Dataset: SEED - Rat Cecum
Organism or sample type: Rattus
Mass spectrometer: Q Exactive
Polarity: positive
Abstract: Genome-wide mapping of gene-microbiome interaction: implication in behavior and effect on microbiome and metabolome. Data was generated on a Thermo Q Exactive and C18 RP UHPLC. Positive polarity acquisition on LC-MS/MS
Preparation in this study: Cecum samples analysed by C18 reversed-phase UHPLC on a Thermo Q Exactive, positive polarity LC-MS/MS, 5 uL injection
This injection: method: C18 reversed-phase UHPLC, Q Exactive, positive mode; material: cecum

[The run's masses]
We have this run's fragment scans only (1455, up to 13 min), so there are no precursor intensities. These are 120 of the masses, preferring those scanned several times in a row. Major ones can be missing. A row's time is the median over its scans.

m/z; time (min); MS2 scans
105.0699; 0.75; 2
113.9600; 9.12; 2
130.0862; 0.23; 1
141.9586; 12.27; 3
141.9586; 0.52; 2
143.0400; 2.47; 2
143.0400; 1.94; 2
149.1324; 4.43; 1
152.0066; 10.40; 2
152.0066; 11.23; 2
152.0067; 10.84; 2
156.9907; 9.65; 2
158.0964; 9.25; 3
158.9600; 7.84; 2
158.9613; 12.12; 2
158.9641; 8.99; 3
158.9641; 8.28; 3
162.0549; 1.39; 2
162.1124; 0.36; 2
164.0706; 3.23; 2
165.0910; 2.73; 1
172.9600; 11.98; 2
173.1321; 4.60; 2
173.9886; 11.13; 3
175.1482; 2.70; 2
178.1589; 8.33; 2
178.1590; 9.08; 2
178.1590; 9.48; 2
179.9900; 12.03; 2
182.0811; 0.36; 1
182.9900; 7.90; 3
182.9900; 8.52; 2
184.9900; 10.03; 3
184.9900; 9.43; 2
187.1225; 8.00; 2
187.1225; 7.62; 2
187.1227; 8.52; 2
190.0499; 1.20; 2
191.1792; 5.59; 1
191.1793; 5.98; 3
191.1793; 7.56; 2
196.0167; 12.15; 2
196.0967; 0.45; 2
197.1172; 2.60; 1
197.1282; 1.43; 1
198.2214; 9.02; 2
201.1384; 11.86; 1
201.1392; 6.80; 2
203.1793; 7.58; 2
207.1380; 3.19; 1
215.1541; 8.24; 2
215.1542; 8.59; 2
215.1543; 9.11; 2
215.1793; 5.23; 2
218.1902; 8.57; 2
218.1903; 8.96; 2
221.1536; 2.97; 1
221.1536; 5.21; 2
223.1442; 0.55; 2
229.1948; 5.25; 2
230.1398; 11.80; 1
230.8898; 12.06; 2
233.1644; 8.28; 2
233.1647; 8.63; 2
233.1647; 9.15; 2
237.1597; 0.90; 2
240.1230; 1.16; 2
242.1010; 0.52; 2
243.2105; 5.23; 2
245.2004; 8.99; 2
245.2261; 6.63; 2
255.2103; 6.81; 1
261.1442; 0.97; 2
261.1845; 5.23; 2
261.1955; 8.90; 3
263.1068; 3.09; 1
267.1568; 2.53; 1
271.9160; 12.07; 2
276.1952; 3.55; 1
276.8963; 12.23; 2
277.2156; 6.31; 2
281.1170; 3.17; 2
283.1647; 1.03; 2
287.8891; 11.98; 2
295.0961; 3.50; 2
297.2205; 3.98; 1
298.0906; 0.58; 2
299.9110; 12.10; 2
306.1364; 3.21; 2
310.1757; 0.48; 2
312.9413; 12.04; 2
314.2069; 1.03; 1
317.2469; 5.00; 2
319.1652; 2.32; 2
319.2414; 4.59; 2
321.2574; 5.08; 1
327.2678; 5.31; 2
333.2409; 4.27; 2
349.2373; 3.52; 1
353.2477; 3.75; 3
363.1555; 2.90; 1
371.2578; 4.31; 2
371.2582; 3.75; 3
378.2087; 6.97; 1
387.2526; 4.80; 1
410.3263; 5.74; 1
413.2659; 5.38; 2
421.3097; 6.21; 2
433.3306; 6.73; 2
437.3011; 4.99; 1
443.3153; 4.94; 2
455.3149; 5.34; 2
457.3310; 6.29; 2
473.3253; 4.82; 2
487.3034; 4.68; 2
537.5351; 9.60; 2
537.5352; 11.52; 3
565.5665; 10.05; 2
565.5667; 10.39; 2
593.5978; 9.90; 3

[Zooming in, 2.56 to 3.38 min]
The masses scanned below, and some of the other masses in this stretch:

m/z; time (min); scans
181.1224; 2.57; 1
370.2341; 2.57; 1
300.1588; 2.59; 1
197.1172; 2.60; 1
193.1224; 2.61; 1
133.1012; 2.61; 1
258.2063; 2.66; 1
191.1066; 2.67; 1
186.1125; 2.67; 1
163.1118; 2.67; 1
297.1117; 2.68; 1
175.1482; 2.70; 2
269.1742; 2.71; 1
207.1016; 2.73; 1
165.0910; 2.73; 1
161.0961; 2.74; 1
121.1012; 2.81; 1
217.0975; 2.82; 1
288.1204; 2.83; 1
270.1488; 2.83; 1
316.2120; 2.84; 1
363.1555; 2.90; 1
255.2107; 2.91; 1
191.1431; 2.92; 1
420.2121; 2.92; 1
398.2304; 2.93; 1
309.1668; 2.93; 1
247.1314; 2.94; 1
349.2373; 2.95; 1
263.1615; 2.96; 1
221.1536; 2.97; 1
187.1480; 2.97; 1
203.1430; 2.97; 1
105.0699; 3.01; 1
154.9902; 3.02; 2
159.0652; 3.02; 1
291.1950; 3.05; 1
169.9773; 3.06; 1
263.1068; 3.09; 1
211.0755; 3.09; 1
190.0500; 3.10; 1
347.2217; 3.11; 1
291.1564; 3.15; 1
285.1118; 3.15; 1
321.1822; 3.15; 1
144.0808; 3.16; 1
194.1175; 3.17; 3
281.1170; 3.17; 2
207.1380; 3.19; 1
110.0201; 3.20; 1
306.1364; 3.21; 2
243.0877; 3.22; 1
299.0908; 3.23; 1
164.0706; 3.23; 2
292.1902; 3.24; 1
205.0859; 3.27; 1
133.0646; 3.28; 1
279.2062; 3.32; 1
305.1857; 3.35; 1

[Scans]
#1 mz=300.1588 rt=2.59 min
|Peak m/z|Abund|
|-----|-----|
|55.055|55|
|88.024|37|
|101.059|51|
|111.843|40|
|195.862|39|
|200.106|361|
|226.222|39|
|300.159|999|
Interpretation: The ion is C18H22NO3+. Confidence 0.99.
Assigned peaks: m/z 55.055 C4H7+; m/z 101.059 C5H9O2+ (C13H13NO lost); m/z 200.106 C13H14NO+ (C5H8O2 lost); m/z 300.159 C18H22NO3+ (precursor)

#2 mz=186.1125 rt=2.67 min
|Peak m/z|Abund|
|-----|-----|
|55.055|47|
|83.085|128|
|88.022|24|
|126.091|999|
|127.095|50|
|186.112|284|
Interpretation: The ion is C9H16NO3+. Confidence 0.99.
Assigned peaks: m/z 55.055 C4H7+ (C5H9NO3 lost); m/z 83.085 C6H11+ (C3H5NO3 lost); m/z 126.091 C7H12NO+ (C2H4O2 lost); m/z 186.112 C9H16NO3+ (precursor)

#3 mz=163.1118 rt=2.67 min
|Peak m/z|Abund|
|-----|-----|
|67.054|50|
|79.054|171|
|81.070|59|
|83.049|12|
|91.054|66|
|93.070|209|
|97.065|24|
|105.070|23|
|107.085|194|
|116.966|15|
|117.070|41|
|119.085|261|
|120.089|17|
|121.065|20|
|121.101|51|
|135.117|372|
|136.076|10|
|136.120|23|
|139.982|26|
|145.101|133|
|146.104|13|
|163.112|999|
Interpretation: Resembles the [M+H-H2O]+ spectrum of 3-(2-methylpropyl)-3a,4,5,6-tetrahydro-2-benzofuran-1(3h)-one (CC(C)CC1OC(=O)C2=CCCCC21, m/z 177.1274); the precursor differs by -CH2. 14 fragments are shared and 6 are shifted. Ion formula C11H15O+. Treat the relationship as a lead only.
Assigned peaks: m/z 67.054 C5H7+ (C6H8O lost); m/z 79.054 C6H7+ (C5H8O lost); m/z 81.070 C6H9+ (C5H6O lost); m/z 83.049 C5H7O+ (C6H8 lost); m/z 91.054 C7H7+ (C4H8O lost); m/z 93.070 C7H9+ (C4H6O lost); m/z 97.065 C6H9O+ (C5H6 lost); m/z 105.070 C8H9+ (C3H6O lost); m/z 107.085 C8H11+ (C3H4O lost); m/z 117.070 C9H9+ (C2H6O lost); m/z 119.085 C9H11+ (C2H4O lost); m/z 121.065 C8H9O+ (C3H6 lost); m/z 121.101 C9H13+ (C2H2O lost); m/z 135.117 C10H15+ (CO lost); m/z 145.101 C11H13+ (H2O lost); m/z 163.112 C11H15O+ (precursor)

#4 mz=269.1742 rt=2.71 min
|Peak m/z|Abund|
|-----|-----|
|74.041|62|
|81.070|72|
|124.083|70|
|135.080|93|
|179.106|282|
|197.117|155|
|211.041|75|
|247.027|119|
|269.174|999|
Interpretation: The ion is C15H25O4+. Confidence 0.98.
Assigned peaks: m/z 81.070 C6H9+ (C9H16O4 lost); m/z 135.080 C9H11O+ (C6H14O3 lost); m/z 179.106 C11H15O2+ (C4H10O2 lost); m/z 197.117 C11H17O3+ (C4H8O lost); m/z 269.174 C15H25O4+ (precursor)

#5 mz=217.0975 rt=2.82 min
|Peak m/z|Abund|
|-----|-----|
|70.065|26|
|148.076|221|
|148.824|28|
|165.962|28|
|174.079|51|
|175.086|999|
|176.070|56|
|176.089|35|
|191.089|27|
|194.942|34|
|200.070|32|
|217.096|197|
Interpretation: Ion C12H13N2O2+; neutral C12H12N2O2, RDBE 8; structure open.
Assigned peaks: m/z 148.076 C9H10NO+ (C3H3NO lost); m/z 175.086 C10H11N2O+ (C2H2O lost); m/z 176.070 C10H10NO2+ (C2H3N lost); m/z 217.096 C12H13N2O2+ (precursor)

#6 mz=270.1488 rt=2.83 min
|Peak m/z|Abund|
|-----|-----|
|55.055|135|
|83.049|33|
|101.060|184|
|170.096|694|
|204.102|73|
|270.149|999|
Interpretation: C17H20NO2+; most likely C17H20NO2 as [M]+. No structure assigned. Confidence 0.79.
Possible structures for C17H20NO2 [M]+ (probability): O=C(O)CCCC[n+]1ccc(Cc2ccccc2)cc1 (in silico), p=0.09; O=C(O)CCCC[n+]1cccc(Cc2ccccc2)c1 (in silico), p=0.08; other, p=0.83
Assigned peaks: m/z 55.055 C4H7+; m/z 83.049 C5H7O+ (C12H13NO lost); m/z 101.060 C5H9O2+ (C12H11N lost); m/z 170.096 C12H12N+ (C5H8O2 lost); m/z 204.102 C12H14NO2+ (C5H6 lost); m/z 270.149 C17H20NO2+ (precursor)

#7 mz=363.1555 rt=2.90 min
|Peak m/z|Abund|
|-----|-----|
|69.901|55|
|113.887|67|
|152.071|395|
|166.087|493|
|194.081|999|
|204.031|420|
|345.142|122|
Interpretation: Tentative composition C18H23N2O6+. Confidence 0.50.
Assigned peaks: m/z 152.071 C8H10NO2+; m/z 166.087 C9H12NO2+ (C9H11NO4 lost); m/z 194.081 C10H12NO3+ (C8H11NO3 lost)

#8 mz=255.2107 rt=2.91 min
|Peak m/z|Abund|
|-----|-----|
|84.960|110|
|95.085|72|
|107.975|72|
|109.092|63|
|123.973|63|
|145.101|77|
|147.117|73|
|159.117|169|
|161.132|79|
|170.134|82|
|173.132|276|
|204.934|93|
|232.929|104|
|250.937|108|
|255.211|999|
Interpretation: Tentatively androst-5-en-3beta,17beta-diol, CC12CCC(O)CC1=CCC1C2CCC2(C)C(O)CCC12 or a related isomer (C19H30O2, [M+H-2H2O]+). Confidence 0.52. Likely class: Steroids and steroid derivatives. This scan alone may not settle the call.
Possible structures for C19H30O2 [M+H-2H2O]+ (probability): androst-5-en-3beta,17beta-diol, CC12CCC(O)CC1=CCC1C2CCC2(C)C(O)CCC12, p=0.36; CC12C=CCC1C1C(O)CC3CC(O)CCC3(C)C1CC2, p=0.12; Cetadiol, CC12CCC3C(CC=C4CC(O)CCC43C)C1CC(O)C2, p=0.05; other, p=0.47
Assigned peaks: m/z 95.085 C7H11+ (C12H16 lost); m/z 145.101 C11H13+ (C8H14 lost); m/z 147.117 C11H15+ (C8H12 lost); m/z 159.117 C12H15+ (C7H12 lost); m/z 161.132 C12H17+ (C7H10 lost); m/z 173.132 C13H17+ (C6H10 lost); m/z 255.211 C19H27+ (precursor)

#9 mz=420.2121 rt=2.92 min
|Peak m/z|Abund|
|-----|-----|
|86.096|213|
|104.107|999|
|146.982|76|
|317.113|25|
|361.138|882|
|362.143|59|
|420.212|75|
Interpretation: Tentatively the lipid LPC 9:0 (C17H36NO7P, [M+Na]+). Confidence 0.53.
Assigned peaks: m/z 86.096 C5H12N+; m/z 104.107 C5H14NO+; m/z 146.982 C2H5NaO4P+; m/z 361.138 C14H27NaO7P+ (C3H9N lost); m/z 420.212 C17H36NNaO7P+ (precursor)

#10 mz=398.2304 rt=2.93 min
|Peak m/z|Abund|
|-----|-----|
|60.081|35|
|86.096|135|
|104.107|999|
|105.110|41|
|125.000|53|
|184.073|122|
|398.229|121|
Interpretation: Appears at about the same time as scan 9, and together they fit one molecule, C17H36NO7P, as [M+Na]+ there and [M+H]+ here. Likely the lipid LPC 9:0 (C17H36NO7P, [M+H]+). Confidence 0.73.
Assigned peaks: m/z 86.096 C5H12N+; m/z 104.107 C5H14NO+; m/z 125.000 C2H6O4P+; m/z 184.073 C5H15NO4P+; m/z 398.229 C17H37NO7P+ (precursor)

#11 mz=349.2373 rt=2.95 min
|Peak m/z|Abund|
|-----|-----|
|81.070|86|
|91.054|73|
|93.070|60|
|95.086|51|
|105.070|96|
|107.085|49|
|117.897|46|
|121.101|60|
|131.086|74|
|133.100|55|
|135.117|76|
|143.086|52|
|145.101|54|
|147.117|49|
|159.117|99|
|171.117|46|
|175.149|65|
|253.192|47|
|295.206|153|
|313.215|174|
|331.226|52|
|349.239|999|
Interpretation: Neutral losses: H2O to 331.226, 2 H2O to 313.215, 3 H2O to 295.206. By mass alone: 171.117 C13H15+, 159.117 C12H15+, 147.117 C11H15+, 145.101 C11H13+, 143.086 C11H11+, 135.117 C10H15+, 131.086 C10H11+, 121.101 C9H13+, 107.085 C8H11+, 105.070 C8H9+, 95.086 C7H11+, 93.070 C7H9+, 91.054 C7H7+, 81.070 C6H9+. Commonly read as 91.054 (benzyl or tropylium), though other structures fit.

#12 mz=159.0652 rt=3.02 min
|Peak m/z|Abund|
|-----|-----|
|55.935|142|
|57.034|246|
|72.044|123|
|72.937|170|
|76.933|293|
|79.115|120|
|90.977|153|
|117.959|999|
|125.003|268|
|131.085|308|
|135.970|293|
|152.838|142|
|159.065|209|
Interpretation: Tentative composition C7H11O4+. This scan alone may not settle the call.

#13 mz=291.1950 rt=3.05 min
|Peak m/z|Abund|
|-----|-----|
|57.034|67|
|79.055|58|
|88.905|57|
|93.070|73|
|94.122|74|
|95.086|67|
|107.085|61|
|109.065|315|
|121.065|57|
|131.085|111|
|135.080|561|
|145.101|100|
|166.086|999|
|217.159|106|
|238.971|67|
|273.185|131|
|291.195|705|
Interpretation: Tentative composition C18H27O3+. Confidence 0.75.
Assigned peaks: m/z 57.034 C3H5O+; m/z 79.055 C6H7+; m/z 93.070 C7H9+ (C11H18O3 lost); m/z 95.086 C7H11+ (C11H16O3 lost); m/z 107.085 C8H11+ (C10H16O3 lost); m/z 109.065 C7H9O+ (C11H18O2 lost); m/z 121.065 C8H9O+ (C10H18O2 lost); m/z 131.085 C10H11+ (C8H16O3 lost); m/z 135.080 C9H11O+ (C9H16O2 lost); m/z 145.101 C11H13+ (C7H14O3 lost); m/z 217.159 C15H21O+ (C3H6O2 lost); m/z 273.185 C18H25O2+ (H2O lost); m/z 291.195 C18H27O3+ (precursor)

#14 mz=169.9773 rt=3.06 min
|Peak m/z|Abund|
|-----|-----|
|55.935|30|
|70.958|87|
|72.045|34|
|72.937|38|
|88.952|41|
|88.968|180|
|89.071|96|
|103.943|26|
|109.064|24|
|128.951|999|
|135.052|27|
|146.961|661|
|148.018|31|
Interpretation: Reads as inorganic or metal-containing ion. Confidence 0.80.

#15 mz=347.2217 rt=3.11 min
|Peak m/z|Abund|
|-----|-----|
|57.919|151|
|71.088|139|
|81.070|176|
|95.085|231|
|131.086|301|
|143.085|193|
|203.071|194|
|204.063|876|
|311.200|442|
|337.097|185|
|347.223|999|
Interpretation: Tentative composition C21H31O4+. Confidence 0.77.
Possible structures for C21H30O4 [M+H]+ (probability): CC12CCC(O)CC1=CCC1C2CCC2(C)C(O)C(=CC(=O)O)CC12, p=0.09; CC12CCC(O)CC1CCC1C2CCC2(C)C3CCC12OC(=O)C3=O, p=0.05; other, p=0.86
Assigned peaks: m/z 81.070 C6H9+; m/z 95.085 C7H11+; m/z 131.086 C10H11+; m/z 143.085 C11H11+; m/z 203.071 C12H11O3+ (C9H20O lost); m/z 311.200 C21H27O2+ (2 H2O lost); m/z 347.223 C21H31O4+ (precursor)

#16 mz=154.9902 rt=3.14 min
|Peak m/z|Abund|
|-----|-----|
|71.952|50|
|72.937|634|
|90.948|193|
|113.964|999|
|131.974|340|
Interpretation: Reads as inorganic or metal-containing ion. Confidence 0.80.

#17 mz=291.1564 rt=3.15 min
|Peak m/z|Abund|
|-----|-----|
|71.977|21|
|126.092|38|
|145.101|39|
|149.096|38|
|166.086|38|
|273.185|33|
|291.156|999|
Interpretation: Tentative composition C15H24NaO4+. This scan alone may not settle the call.

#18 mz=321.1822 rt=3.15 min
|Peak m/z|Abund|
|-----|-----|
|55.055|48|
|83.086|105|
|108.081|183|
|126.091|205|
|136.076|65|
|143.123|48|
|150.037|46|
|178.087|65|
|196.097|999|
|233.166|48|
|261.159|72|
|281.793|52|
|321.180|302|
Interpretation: Tentative composition C17H25N2O4+. Confidence 0.81.
Assigned peaks: m/z 55.055 C4H7+; m/z 83.086 C6H11+; m/z 108.081 C7H10N+; m/z 126.091 C7H12NO+ (C10H13NO3 lost); m/z 136.076 C8H10NO+ (C9H15NO3 lost); m/z 178.087 C10H12NO2+ (C7H13NO2 lost); m/z 196.097 C10H14NO3+ (C7H11NO lost); m/z 261.159 C15H21N2O2+ (C2H4O2 lost); m/z 321.180 C17H25N2O4+ (precursor)

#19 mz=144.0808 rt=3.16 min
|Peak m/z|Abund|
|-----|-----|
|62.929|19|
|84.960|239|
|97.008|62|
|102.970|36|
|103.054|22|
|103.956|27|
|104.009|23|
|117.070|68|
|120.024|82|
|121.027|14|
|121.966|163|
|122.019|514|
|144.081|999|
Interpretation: The ion is C10H10N+. Another ion of the same compound would help confirm this.

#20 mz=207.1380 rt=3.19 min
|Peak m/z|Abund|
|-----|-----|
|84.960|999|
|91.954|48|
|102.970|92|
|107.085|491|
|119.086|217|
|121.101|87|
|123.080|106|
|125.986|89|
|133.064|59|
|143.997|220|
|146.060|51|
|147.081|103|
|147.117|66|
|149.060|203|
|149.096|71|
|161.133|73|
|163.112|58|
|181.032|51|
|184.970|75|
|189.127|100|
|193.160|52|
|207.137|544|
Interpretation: Tentative composition C13H19O2+.

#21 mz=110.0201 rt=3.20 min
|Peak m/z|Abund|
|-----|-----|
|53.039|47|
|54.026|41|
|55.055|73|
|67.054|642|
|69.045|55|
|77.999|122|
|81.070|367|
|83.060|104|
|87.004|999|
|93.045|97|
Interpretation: Reads as inorganic or metal-containing ion. This scan alone may not settle the call. Confidence 0.90.

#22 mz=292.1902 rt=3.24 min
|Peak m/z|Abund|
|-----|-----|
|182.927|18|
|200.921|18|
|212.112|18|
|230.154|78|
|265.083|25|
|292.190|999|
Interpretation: C17H26NO3+; most likely C17H25NO3 as [M+H]+. No structure assigned.

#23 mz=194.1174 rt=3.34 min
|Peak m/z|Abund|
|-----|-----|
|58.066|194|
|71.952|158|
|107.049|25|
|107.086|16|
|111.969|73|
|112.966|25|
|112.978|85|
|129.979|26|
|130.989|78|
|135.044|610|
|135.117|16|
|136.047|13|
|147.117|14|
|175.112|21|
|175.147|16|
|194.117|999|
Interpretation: C11H16NO2+; most likely C11H16NO2 as [M]+. No structure assigned. Confidence 0.81.
Possible structures for C11H16NO2 [M]+ (probability): (4-carboxyphenyl)methyl-trimethylazanium, C[N+](C)(C)Cc1ccc(C(=O)O)cc1, p=0.48; (3-carboxyphenyl)methyl-trimethylazanium, C[N+](C)(C)Cc1cccc(C(=O)O)c1, p=0.03; other, p=0.49
Assigned peaks: m/z 58.066 C3H8N+ (C8H8O2 lost); m/z 107.049 C7H7O+ (C4H9NO lost); m/z 135.044 C8H7O2+ (C3H9N lost); m/z 194.117 C11H16NO2+ (precursor)

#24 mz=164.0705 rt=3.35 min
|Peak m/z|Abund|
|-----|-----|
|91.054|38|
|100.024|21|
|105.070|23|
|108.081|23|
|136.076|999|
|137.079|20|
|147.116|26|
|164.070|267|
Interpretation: The ion is C9H10NO2+. This scan alone may not settle the call. Confidence 0.97.
Assigned peaks: m/z 136.076 C8H10NO+ (CO lost); m/z 164.070 C9H10NO2+ (precursor)

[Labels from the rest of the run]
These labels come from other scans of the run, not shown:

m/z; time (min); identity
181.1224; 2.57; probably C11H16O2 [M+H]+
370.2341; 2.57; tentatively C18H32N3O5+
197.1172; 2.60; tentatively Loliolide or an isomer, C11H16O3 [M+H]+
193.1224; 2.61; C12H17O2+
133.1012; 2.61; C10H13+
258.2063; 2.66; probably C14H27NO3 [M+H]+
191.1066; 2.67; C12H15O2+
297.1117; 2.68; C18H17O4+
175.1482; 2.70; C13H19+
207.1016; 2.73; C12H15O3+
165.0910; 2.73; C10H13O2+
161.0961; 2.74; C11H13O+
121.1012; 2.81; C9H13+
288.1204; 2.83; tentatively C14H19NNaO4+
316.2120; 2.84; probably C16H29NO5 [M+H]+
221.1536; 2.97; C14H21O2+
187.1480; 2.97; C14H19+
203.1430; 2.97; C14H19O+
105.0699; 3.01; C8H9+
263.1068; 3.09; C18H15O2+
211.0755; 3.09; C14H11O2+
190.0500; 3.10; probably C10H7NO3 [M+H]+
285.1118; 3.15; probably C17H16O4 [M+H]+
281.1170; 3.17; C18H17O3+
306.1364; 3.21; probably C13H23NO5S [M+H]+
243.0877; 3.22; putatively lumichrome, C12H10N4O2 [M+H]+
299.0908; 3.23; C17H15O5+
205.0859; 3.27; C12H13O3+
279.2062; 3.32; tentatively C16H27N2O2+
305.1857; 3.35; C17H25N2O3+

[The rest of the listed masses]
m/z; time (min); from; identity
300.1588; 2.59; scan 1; C18H22NO3+
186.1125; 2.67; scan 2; C9H16NO3+
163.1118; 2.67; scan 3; C11H15O+
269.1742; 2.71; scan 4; C15H25O4+
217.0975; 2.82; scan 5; C12H13N2O2+
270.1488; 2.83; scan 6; probably C17H20NO2 [M]+
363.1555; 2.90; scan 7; tentatively C18H23N2O6+
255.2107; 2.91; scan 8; tentatively androst-5-en-3beta,17beta-diol or an isomer, C19H30O2 [M+H-2H2O]+
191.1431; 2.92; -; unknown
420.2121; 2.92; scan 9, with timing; probably [M+Na]+ of the molecule that gives 398.2304 (likely LPC 9:0), often an added standard
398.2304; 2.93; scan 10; likely LPC 9:0, C17H36NO7P [M+H]+, often an added standard
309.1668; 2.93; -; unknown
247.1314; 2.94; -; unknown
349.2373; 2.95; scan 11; unknown
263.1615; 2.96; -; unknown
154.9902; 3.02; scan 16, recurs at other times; probably an inorganic or metal-containing ion (perhaps background, or a peak's tail)
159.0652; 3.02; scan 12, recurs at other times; tentatively C7H11O4+ (perhaps background, or a peak's tail)
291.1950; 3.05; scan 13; tentatively C18H27O3+
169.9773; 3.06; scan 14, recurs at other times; probably an inorganic or metal-containing ion (perhaps background, or a peak's tail)
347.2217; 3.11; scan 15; tentatively C21H31O4+
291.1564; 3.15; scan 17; tentatively C15H24NaO4+
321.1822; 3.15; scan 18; tentatively C17H25N2O4+
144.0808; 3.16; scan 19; probably C10H10N+
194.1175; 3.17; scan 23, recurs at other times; probably C11H16NO2 [M]+ (perhaps background, or a peak's tail)
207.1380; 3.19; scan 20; tentatively C13H19O2+
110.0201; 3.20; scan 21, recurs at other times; probably an inorganic or metal-containing ion (perhaps background, or a peak's tail)
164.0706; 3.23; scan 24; probably C9H10NO2+
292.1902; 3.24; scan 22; probably C17H25NO3 [M+H]+
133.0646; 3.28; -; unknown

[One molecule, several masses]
- At 2.93 min, 2 masses probably come from one molecule, likely LPC 9:0 (C17H36NO7P), often an added standard: 398.2304 [M+H]+ and 420.2121 [M+Na]+.